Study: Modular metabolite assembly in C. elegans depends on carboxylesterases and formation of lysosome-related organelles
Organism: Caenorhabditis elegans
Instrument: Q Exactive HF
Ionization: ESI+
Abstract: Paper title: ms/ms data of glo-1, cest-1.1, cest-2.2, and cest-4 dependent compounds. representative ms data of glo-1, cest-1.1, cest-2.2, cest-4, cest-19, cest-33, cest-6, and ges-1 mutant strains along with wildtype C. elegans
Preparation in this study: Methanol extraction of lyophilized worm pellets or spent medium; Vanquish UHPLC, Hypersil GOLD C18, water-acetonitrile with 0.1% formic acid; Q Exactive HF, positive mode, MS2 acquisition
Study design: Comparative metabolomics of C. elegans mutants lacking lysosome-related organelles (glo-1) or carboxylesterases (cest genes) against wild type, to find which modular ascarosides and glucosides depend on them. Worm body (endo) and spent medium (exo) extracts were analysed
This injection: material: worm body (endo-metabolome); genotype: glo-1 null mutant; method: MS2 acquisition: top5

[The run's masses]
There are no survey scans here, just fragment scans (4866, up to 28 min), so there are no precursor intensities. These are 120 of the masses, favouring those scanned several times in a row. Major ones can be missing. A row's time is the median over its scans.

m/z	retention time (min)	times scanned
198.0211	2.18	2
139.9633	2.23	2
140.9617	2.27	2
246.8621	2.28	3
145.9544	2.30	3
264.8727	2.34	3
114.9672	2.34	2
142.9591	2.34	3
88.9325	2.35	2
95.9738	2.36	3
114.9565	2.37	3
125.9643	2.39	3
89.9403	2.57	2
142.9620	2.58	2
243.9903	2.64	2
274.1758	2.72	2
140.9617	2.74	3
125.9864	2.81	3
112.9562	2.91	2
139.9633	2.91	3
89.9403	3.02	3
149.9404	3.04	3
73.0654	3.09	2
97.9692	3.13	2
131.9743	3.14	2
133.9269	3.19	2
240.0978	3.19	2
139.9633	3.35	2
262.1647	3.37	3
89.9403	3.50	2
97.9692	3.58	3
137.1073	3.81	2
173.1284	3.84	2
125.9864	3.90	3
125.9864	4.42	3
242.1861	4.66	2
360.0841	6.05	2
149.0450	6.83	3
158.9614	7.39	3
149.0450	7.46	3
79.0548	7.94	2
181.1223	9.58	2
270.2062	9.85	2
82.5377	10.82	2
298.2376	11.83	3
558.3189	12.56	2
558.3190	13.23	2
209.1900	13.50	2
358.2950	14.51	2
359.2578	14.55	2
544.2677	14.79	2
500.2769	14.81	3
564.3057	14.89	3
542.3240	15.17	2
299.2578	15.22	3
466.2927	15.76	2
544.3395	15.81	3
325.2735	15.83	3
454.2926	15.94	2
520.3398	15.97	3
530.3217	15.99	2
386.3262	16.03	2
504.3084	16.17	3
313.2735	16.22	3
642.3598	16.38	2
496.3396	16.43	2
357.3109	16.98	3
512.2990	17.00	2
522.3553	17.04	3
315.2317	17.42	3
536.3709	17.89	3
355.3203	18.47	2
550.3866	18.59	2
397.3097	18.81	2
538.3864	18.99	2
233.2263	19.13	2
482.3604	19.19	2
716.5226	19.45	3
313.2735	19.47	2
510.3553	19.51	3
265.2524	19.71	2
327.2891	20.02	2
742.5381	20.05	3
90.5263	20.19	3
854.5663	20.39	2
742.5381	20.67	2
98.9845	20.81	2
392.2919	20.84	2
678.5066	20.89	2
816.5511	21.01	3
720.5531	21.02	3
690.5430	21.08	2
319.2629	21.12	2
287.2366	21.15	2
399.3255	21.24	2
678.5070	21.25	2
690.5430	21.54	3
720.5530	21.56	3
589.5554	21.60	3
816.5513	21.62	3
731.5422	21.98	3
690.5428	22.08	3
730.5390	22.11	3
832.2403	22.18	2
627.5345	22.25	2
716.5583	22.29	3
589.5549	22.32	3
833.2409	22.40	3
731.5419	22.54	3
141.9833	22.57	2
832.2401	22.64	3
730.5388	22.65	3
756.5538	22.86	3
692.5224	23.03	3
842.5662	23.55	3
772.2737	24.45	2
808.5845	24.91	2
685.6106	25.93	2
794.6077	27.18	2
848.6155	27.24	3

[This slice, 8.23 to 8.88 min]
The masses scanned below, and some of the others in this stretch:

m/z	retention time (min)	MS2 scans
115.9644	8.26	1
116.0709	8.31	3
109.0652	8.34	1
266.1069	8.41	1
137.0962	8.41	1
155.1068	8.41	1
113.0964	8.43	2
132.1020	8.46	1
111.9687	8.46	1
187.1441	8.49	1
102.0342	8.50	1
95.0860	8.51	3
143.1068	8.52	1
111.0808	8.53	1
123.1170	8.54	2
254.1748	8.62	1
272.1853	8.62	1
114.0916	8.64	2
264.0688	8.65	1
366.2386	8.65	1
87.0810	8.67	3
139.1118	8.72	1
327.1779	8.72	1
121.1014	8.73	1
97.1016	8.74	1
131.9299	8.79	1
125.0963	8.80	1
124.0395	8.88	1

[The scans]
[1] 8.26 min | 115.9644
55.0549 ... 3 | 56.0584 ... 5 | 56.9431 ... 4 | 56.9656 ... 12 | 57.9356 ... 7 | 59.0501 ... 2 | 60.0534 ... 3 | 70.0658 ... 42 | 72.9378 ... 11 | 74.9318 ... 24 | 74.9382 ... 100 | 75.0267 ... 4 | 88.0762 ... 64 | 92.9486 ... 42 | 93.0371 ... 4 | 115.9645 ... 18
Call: Probably not a sample metabolite as such: nickel adduct ion, NiC2H4NO+. Confidence 0.82.

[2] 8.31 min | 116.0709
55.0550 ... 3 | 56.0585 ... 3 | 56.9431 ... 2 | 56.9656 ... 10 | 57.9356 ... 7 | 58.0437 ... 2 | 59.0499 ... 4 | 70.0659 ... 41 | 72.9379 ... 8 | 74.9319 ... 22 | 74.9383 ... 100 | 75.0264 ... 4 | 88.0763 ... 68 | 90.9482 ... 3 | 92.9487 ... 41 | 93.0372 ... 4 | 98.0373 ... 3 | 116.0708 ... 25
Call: Composition C5H10NO2+; not identified further. Some main peaks are unassigned, so the spectrum may be mixed.

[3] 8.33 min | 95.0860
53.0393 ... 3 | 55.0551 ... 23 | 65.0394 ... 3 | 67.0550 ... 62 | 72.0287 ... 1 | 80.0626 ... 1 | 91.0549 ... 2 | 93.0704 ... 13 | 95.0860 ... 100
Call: Composition C7H11+; not identified further. Confidence 1.00.
Possible structures for C7H12O [M+H-H2O]+ (probability):
2E,4Z-Heptadien-1-ol, CCC=CC=CCO, p=13%
none of these, p=87%
Peaks:
95.0860 C7H11+ (precursor)
67.0550 C5H7+ (loss of C2H4)
65.0394 C5H5+ (loss of C2H6)
55.0551 C4H7+ (loss of C3H4)
53.0393 C4H5+ (loss of C3H6)

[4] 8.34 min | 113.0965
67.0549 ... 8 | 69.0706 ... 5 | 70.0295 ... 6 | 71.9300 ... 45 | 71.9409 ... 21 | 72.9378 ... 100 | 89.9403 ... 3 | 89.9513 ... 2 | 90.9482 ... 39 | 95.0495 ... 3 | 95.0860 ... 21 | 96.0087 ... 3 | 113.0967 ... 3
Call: Tentative composition C7H13O+. Some main peaks are unassigned, so the spectrum may be mixed.

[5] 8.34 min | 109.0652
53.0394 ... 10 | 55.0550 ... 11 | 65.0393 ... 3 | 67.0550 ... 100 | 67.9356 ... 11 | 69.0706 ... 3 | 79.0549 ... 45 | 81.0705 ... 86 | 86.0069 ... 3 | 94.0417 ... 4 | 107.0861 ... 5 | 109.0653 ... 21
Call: Likely formula C7H8O ([M+H]+, ion C7H9O+). Confidence 0.98.
Peaks:
109.0653 C7H9O+ (precursor)
81.0705 C6H9+ (loss of CO)
79.0549 C6H7+ (loss of CH2O)
67.0550 C5H7+ (loss of C2H2O)
55.0550 C4H7+ (loss of C3H2O)
53.0394 C4H5+ (loss of C3H4O)

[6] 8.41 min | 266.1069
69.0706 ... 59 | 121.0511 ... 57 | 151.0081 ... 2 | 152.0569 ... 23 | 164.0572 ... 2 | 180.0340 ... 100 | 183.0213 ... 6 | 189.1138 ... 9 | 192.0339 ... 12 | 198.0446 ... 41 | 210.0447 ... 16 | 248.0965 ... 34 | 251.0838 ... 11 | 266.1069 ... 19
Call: Likely formula C11H15N5OS ([M+H]+, ion C11H16N5OS+). Confidence 0.94.
Possible structures for C11H15N5OS [M+H]+ (probability):
CC(C)=CCNc1nc(S(C)=O)nc2nc[nH]c12 (in silico), p=21%
none of these, p=79%
Peaks:
266.1069 C11H16N5OS+ (precursor)
251.0838 C10H13N5OS+•
248.0965 C11H14N5S+ (loss of H2O)
210.0447 C7H8N5OS+ (loss of C4H8)
198.0446 C6H8N5OS+ (loss of C5H8)
192.0339 C7H6N5S+ (loss of C4H10O)
189.1138 C10H13N4+ (loss of CH3NOS)
180.0340 C6H6N5S+ (loss of C5H10O)
152.0569 C5H6N5O+
121.0511 C5H5N4+
69.0706 C5H9+

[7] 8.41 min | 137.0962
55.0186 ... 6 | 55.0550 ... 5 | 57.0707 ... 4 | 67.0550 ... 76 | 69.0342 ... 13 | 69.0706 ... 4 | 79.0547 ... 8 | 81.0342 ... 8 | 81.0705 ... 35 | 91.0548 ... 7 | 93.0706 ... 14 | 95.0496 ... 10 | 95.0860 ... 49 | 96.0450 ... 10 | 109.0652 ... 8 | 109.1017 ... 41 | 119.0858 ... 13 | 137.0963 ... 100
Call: Composition C9H13O+; not identified further. Confidence 1.00.
Peaks:
137.0963 C9H13O+ (precursor)
119.0858 C9H11+ (loss of H2O)
109.1017 C8H13+ (loss of CO)
109.0652 C7H9O+ (loss of C2H4)
95.0860 C7H11+ (loss of C2H2O)
95.0496 C6H7O+ (loss of C3H6)
93.0706 C7H9+ (loss of C2H4O)
91.0548 C7H7+ (loss of C2H6O)
81.0705 C6H9+ (loss of C3H4O)
81.0342 C5H5O+ (loss of C4H8)
79.0547 C6H7+ (loss of C3H6O)
69.0706 C5H9+ (loss of C4H4O)
69.0342 C4H5O+ (loss of C5H8)
67.0550 C5H7+ (loss of C4H6O)
57.0707 C4H9+ (loss of C5H4O)
55.0550 C4H7+ (loss of C5H6O)
55.0186 C3H3O+ (loss of C6H10)

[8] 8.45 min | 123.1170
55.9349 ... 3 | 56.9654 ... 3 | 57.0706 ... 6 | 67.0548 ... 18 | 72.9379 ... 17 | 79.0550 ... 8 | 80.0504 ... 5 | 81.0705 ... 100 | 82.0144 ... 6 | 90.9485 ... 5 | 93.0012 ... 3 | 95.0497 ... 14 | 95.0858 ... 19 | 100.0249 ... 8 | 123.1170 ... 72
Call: Composition C9H15+; not identified further. Confidence 1.00.
Peaks:
123.1170 C9H15+ (precursor)
95.0858 C7H11+ (loss of C2H4)
81.0705 C6H9+ (loss of C3H6)
79.0550 C6H7+ (loss of C3H8)
67.0548 C5H7+ (loss of C4H8)
57.0706 C4H9+ (loss of C5H6)

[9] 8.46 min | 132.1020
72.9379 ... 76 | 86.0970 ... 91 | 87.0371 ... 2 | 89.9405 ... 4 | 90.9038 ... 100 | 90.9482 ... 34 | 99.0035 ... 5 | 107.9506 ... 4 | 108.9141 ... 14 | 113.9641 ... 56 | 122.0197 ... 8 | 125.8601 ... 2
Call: Composition C6H14NO2+; not identified further. Some main peaks are unassigned, so the spectrum may be mixed.

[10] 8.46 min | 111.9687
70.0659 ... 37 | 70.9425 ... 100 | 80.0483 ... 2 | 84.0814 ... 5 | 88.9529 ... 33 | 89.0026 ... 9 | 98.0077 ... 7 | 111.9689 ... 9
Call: No formula scored well. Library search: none.

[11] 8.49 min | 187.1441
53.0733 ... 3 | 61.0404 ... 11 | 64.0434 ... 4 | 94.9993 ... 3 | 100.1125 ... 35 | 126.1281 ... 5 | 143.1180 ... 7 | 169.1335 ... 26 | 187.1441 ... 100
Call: Likely formula C9H18N2O2 ([M+H]+, ion C9H19N2O2+). Confidence 0.82.
Peaks:
187.1441 C9H19N2O2+ (precursor)
169.1335 C9H17N2O+ (loss of H2O)
143.1180 C7H15N2O+ (loss of C2H4O)
126.1281 C8H16N+ (loss of CH3NO2)
100.1125 C6H14N+ (loss of C3H5NO2)

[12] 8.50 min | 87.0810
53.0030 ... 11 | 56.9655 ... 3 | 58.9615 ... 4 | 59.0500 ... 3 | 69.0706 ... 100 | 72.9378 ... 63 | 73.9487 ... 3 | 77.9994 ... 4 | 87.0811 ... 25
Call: Composition C5H11O+; not identified further. Confidence 0.92.
Possible structures for C5H10O [M+H]+ (probability):
Cyclopentanol, OC1CCCC1, p=18%
2-methyl-3-buten-2-ol, C=CC(C)(C)O, p=5%
2-Methyltetrahydrofuran, CC1CCCO1, p=5%
3-Methyl-3-buten-2-ol, (R)-, C=C(C)C(C)O, p=3%
none of these, p=69%
Peaks:
87.0811 C5H11O+ (precursor)
69.0706 C5H9+ (loss of H2O)

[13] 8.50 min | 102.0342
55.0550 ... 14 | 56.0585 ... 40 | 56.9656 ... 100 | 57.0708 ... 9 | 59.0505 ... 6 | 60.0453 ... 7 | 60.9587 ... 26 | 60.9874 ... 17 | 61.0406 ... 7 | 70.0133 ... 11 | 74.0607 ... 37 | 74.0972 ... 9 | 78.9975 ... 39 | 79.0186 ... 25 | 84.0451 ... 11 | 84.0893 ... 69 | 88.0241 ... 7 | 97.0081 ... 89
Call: No formula scored well. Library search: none.

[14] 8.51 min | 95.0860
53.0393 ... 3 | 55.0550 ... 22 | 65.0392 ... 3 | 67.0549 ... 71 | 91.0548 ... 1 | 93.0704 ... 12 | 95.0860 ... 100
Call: Composition C7H11+; not identified further. Confidence 1.00.
Possible structures for C7H12O [M+H-H2O]+ (probability):
2E,4Z-Heptadien-1-ol, CCC=CC=CCO, p=13%
none of these, p=87%
Peaks:
95.0860 C7H11+ (precursor)
67.0549 C5H7+ (loss of C2H4)
65.0392 C5H5+ (loss of C2H6)
55.0550 C4H7+ (loss of C3H4)

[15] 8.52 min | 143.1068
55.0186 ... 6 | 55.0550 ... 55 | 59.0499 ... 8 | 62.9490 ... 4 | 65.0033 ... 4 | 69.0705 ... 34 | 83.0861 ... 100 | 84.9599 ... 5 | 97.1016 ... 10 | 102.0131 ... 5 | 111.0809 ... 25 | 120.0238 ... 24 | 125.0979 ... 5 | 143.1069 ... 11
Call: Composition C8H15O2+; not identified further. Confidence 1.00.
Peaks:
143.1069 C8H15O2+ (precursor)
111.0809 C7H11O+ (loss of CH4O)
97.1016 C7H13+ (loss of CH2O2)
83.0861 C6H11+ (loss of C2H4O2)
69.0705 C5H9+ (loss of C3H6O2)
59.0499 C3H7O+ (loss of C5H8O)
55.0550 C4H7+ (loss of C4H8O2)
55.0186 C3H3O+ (loss of C5H12O)

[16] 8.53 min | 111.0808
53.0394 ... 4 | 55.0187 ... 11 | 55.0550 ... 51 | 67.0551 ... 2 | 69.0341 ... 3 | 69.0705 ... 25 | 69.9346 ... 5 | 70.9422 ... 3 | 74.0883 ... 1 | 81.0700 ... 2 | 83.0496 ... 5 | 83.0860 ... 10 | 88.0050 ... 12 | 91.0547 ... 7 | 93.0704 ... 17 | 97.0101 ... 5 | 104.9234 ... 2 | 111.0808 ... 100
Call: Composition C7H11O+; not identified further. Confidence 1.00.
Possible structures for C7H12O2 [M+H-H2O]+ (probability):
2-heptenoic acid, CCCCC=CC(=O)O, p=13%
5-propyloxolan-2-one, CCCC1CCC(=O)O1, p=6%
none of these, p=81%
Peaks:
111.0808 C7H11O+ (precursor)
93.0704 C7H9+ (loss of H2O)
83.0860 C6H11+ (loss of CO)
83.0496 C5H7O+ (loss of C2H4)
81.0700 C6H9+ (loss of CH2O)
69.0705 C5H9+ (loss of C2H2O)
69.0341 C4H5O+ (loss of C3H6)
67.0551 C5H7+ (loss of C2H4O)
55.0550 C4H7+ (loss of C3H4O)
55.0187 C3H3O+ (loss of C4H8)
53.0394 C4H5+ (loss of C3H6O)

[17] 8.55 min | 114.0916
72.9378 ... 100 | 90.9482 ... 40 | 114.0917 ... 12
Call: Tentative composition C6H12NO+. This ion alone may not settle the call. Some main peaks are unassigned, so the spectrum may be mixed.

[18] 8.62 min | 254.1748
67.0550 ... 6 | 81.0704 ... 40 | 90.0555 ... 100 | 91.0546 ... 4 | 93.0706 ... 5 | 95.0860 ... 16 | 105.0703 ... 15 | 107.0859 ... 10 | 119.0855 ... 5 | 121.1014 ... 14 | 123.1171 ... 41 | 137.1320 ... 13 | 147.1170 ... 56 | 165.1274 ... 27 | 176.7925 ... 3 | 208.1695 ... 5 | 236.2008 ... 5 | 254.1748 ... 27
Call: Composition C14H24NO3+; not identified further. Confidence 0.99.
Peaks:
254.1748 C14H24NO3+ (precursor)
208.1695 C13H22NO+ (loss of CH2O2)
165.1274 C11H17O+ (loss of C3H7NO2)
147.1170 C11H15+
123.1171 C9H15+
121.1014 C9H13+
119.0855 C9H11+
107.0859 C8H11+
105.0703 C8H9+
95.0860 C7H11+
93.0706 C7H9+
90.0555 C3H8NO2+
81.0704 C6H9+
67.0550 C5H7+

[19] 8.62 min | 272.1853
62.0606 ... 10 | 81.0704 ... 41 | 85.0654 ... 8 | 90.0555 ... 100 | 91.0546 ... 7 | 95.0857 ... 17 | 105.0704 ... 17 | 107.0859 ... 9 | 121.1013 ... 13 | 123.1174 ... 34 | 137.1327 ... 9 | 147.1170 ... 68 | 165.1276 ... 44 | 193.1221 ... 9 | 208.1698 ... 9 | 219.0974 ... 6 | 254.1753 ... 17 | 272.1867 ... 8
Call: Level 3: related to the [M+H]+ ion of 3-hydroxydecanoyl alanine, CCCCCCCC(O)CC(=O)NC(C)C(=O)O, with +C (+12.0000 Da). That gives C14H25NO4 ([M+H]+). The formula is firmer than the structure.
Peaks:
272.1867 C14H26NO4+ (precursor)
254.1753 C14H24NO3+ (loss of H2O)
208.1698 C13H22NO+ (loss of CH2O2 + H2O)
165.1276 C11H17O+
147.1170 C11H15+
137.1327 C10H17+
123.1174 C9H15+
121.1013 C9H13+
107.0859 C8H11+
105.0704 C8H9+
95.0857 C7H11+
90.0555 C3H8NO2+
81.0704 C6H9+

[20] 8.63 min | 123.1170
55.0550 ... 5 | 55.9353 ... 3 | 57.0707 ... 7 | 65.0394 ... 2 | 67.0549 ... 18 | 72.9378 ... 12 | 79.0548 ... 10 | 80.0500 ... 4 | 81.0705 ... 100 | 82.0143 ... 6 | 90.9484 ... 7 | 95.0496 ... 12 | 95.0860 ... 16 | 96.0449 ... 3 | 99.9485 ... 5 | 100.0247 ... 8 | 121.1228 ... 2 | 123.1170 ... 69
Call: Composition C9H15+; not identified further. Confidence 1.00.
Peaks:
123.1170 C9H15+ (precursor)
95.0860 C7H11+ (loss of C2H4)
81.0705 C6H9+ (loss of C3H6)
79.0548 C6H7+ (loss of C3H8)
67.0549 C5H7+ (loss of C4H8)
57.0707 C4H9+ (loss of C5H6)
55.0550 C4H7+ (loss of C5H8)

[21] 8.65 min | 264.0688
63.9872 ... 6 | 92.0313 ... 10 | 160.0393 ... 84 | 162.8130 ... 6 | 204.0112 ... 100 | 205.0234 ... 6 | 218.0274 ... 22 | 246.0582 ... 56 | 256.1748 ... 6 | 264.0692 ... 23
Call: Likely formula C13H13NO3S ([M+H]+, ion C13H14NO3S+).

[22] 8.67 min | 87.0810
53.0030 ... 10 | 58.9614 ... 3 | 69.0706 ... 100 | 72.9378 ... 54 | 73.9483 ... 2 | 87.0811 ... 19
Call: Composition C5H11O+; not identified further. Confidence 0.92.
Possible structures for C5H10O [M+H]+ (probability):
Cyclopentanol, OC1CCCC1, p=18%
2-methyl-3-buten-2-ol, C=CC(C)(C)O, p=5%
2-Methyltetrahydrofuran, CC1CCCO1, p=5%
3-Methyl-3-buten-2-ol, (R)-, C=C(C)C(C)O, p=3%
none of these, p=69%
Peaks:
87.0811 C5H11O+ (precursor)
69.0706 C5H9+ (loss of H2O)

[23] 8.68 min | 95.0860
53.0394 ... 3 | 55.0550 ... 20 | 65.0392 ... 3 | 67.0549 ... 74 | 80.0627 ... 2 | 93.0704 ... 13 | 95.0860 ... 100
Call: Composition C7H11+; not identified further. Confidence 1.00.
Possible structures for C7H12O [M+H-H2O]+ (probability):
2E,4Z-Heptadien-1-ol, CCC=CC=CCO, p=13%
none of these, p=87%
Peaks:
95.0860 C7H11+ (precursor)
67.0549 C5H7+ (loss of C2H4)
65.0392 C5H5+ (loss of C2H6)
55.0550 C4H7+ (loss of C3H4)
53.0394 C4H5+ (loss of C3H6)

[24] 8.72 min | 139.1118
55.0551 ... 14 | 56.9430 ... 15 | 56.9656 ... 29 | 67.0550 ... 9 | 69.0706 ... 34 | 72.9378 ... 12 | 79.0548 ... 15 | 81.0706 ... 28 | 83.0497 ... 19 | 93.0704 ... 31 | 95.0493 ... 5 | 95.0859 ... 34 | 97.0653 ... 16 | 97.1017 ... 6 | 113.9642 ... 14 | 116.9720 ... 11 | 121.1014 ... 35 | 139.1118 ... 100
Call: Composition C9H15O+; not identified further. Confidence 1.00.
Peaks:
139.1118 C9H15O+ (precursor)
121.1014 C9H13+ (loss of H2O)
97.1017 C7H13+ (loss of C2H2O)
97.0653 C6H9O+ (loss of C3H6)
95.0859 C7H11+ (loss of C2H4O)
95.0493 C6H7O+ (loss of C3H8)
93.0704 C7H9+ (loss of C2H6O)
83.0497 C5H7O+ (loss of C4H8)
81.0706 C6H9+ (loss of C3H6O)
79.0548 C6H7+ (loss of C3H8O)
69.0706 C5H9+ (loss of C4H6O)
67.0550 C5H7+ (loss of C4H8O)
55.0551 C4H7+ (loss of C5H8O)

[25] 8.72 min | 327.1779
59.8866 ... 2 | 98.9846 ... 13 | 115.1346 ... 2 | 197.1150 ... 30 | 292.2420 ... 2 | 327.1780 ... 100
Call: Likely formula C15H28O6 ([M+Na]+, ion C15H28NaO6+). Confidence 0.80.
Possible structures for C15H28O6 [M+Na]+ (probability):
ascr#10, CC(CCCCCCC(=O)O)OC1OC(C)C(O)CC1O, p=35%
oscr#10, CC1OC(OCCCCCCCCC(=O)O)C(O)CC1O, p=8%
COC(=O)CCCCCC(C)OC1OC(C)C(O)CC1O, p=4%
none of these, p=53%
Peaks:
327.1780 C15H28NaO6+ (precursor)
197.1150 C9H18NaO3+

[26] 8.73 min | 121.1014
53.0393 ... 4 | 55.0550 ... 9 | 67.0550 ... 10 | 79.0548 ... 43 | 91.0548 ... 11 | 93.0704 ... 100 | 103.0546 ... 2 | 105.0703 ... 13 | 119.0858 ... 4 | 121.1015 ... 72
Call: Composition C9H13+; not identified further. Confidence 1.00.
Peaks:
121.1015 C9H13+ (precursor)
105.0703 C8H9+ (loss of CH4)
93.0704 C7H9+ (loss of C2H4)
91.0548 C7H7+ (loss of C2H6)
79.0548 C6H7+ (loss of C3H6)
67.0550 C5H7+ (loss of C4H6)
55.0550 C4H7+ (loss of C5H6)

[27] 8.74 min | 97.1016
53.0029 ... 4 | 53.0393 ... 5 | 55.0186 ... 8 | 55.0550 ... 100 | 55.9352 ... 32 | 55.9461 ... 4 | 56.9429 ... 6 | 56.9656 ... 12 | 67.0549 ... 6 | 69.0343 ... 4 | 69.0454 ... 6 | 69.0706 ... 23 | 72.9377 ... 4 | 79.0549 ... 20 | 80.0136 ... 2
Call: Precursor loses C2H4 to 69.0706, C3H6 to 55.0550. Small ions: 69.0706 C5H9+, 67.0549 C5H7+. No formula scored well. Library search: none.

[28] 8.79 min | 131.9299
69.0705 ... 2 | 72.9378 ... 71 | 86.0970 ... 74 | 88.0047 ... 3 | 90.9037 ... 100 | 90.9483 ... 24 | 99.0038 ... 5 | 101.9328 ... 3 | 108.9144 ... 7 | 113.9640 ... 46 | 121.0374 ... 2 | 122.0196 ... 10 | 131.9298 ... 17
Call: Likely inorganic or metal-containing ion. Confidence 0.80.

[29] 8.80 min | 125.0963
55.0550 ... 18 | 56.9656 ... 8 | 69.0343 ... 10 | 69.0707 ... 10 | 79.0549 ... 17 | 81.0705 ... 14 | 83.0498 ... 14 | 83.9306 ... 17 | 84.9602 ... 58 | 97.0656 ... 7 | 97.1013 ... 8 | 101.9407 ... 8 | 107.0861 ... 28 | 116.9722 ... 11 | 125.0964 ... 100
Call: Likely formula C8H12O ([M+H]+, ion C8H13O+). Confidence 0.73.
Possible structures for C8H12O [M+H]+ (probability):
3,5-Dimethyl-2-cyclohexen-1-one, CC1=CC(=O)CC(C)C1, p=7%
3,4-dimethylcyclohex-2-en-1-one, CC1=CC(=O)CCC1C, p=6%
2,5-dimethylcyclohex-2-en-1-one, CC1=CCC(C)CC1=O, p=5%
none of these, p=82%
Peaks:
125.0964 C8H13O+ (precursor)
107.0861 C8H11+ (loss of H2O)
97.1013 C7H13+ (loss of CO)
97.0656 C6H9O+ (loss of C2H4)
83.0498 C5H7O+ (loss of C3H6)
81.0705 C6H9+ (loss of C2H4O)
79.0549 C6H7+ (loss of C2H6O)
69.0707 C5H9+ (loss of C3H4O)
69.0343 C4H5O+ (loss of C4H8)
55.0550 C4H7+ (loss of C4H6O)

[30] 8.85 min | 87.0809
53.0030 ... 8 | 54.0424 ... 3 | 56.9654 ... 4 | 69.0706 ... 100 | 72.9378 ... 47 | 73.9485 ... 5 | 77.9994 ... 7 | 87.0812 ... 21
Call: Composition C5H11O+; not identified further. Confidence 0.92.
Possible structures for C5H10O [M+H]+ (probability):
Cyclopentanol, OC1CCCC1, p=18%
2-methyl-3-buten-2-ol, C=CC(C)(C)O, p=5%
2-Methyltetrahydrofuran, CC1CCCO1, p=5%
3-Methyl-3-buten-2-ol, (R)-, C=C(C)C(C)O, p=3%
none of these, p=69%
Peaks:
87.0812 C5H11O+ (precursor)
69.0706 C5H9+ (loss of H2O)

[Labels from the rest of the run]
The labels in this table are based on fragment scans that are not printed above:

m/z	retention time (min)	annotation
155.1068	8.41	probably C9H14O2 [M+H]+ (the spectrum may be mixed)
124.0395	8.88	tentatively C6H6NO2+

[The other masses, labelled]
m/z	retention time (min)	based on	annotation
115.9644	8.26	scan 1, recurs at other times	probably a nickel adduct ion (perhaps background, or a peak's tail)
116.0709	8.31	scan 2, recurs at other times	probably C5H10NO2+ (the spectrum may be mixed) (perhaps background, or a peak's tail)
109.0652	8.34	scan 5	probably C7H8O [M+H]+
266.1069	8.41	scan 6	probably C11H15N5OS [M+H]+
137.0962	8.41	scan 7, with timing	probably [M+H-H2O]+ of the molecule that gives 155.1068 (C9H14O2)
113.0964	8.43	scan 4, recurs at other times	tentatively C7H13O+ (the spectrum may be mixed) (perhaps background, or a peak's tail)
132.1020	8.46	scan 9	probably C6H14NO2+ (the spectrum may be mixed)
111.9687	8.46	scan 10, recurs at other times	unassigned (perhaps background, or a peak's tail)
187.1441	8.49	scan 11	probably C9H18N2O2 [M+H]+
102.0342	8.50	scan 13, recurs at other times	unassigned (perhaps background, or a peak's tail)
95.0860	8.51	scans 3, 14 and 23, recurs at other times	C7H11+ (perhaps background, or a peak's tail)
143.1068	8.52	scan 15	C8H15O2+
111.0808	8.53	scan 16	C7H11O+
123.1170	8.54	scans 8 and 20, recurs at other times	C9H15+ (perhaps background, or a peak's tail)
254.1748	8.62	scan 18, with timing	probably [M+H-H2O]+ of the molecule that gives 272.1853 (C14H25NO4)
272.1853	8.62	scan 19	probably C14H25NO4 [M+H]+
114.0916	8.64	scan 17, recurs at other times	tentatively C6H12NO+ (the spectrum may be mixed) (perhaps background, or a peak's tail)
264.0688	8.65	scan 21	probably C13H13NO3S [M+H]+
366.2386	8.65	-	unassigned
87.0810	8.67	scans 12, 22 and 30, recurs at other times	C5H11O+ (perhaps background, or a peak's tail)
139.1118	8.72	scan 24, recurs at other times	C9H15O+ (perhaps background, or a peak's tail)
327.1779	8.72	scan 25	probably C15H28O6 [M+Na]+
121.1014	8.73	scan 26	C9H13+
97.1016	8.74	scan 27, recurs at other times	unassigned (perhaps background, or a peak's tail)
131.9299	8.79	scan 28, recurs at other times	probably an inorganic or metal-containing ion (perhaps background, or a peak's tail)
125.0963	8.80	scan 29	probably C8H12O [M+H]+

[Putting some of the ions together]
- At 8.41 min, 2 masses probably come from one molecule, C9H14O2: 155.1068 [M+H]+ and 137.0962 [M+H-H2O]+.
- At 8.62 min, 2 masses probably come from one molecule, C14H25NO4: 272.1853 [M+H]+ and 254.1748 [M+H-H2O]+.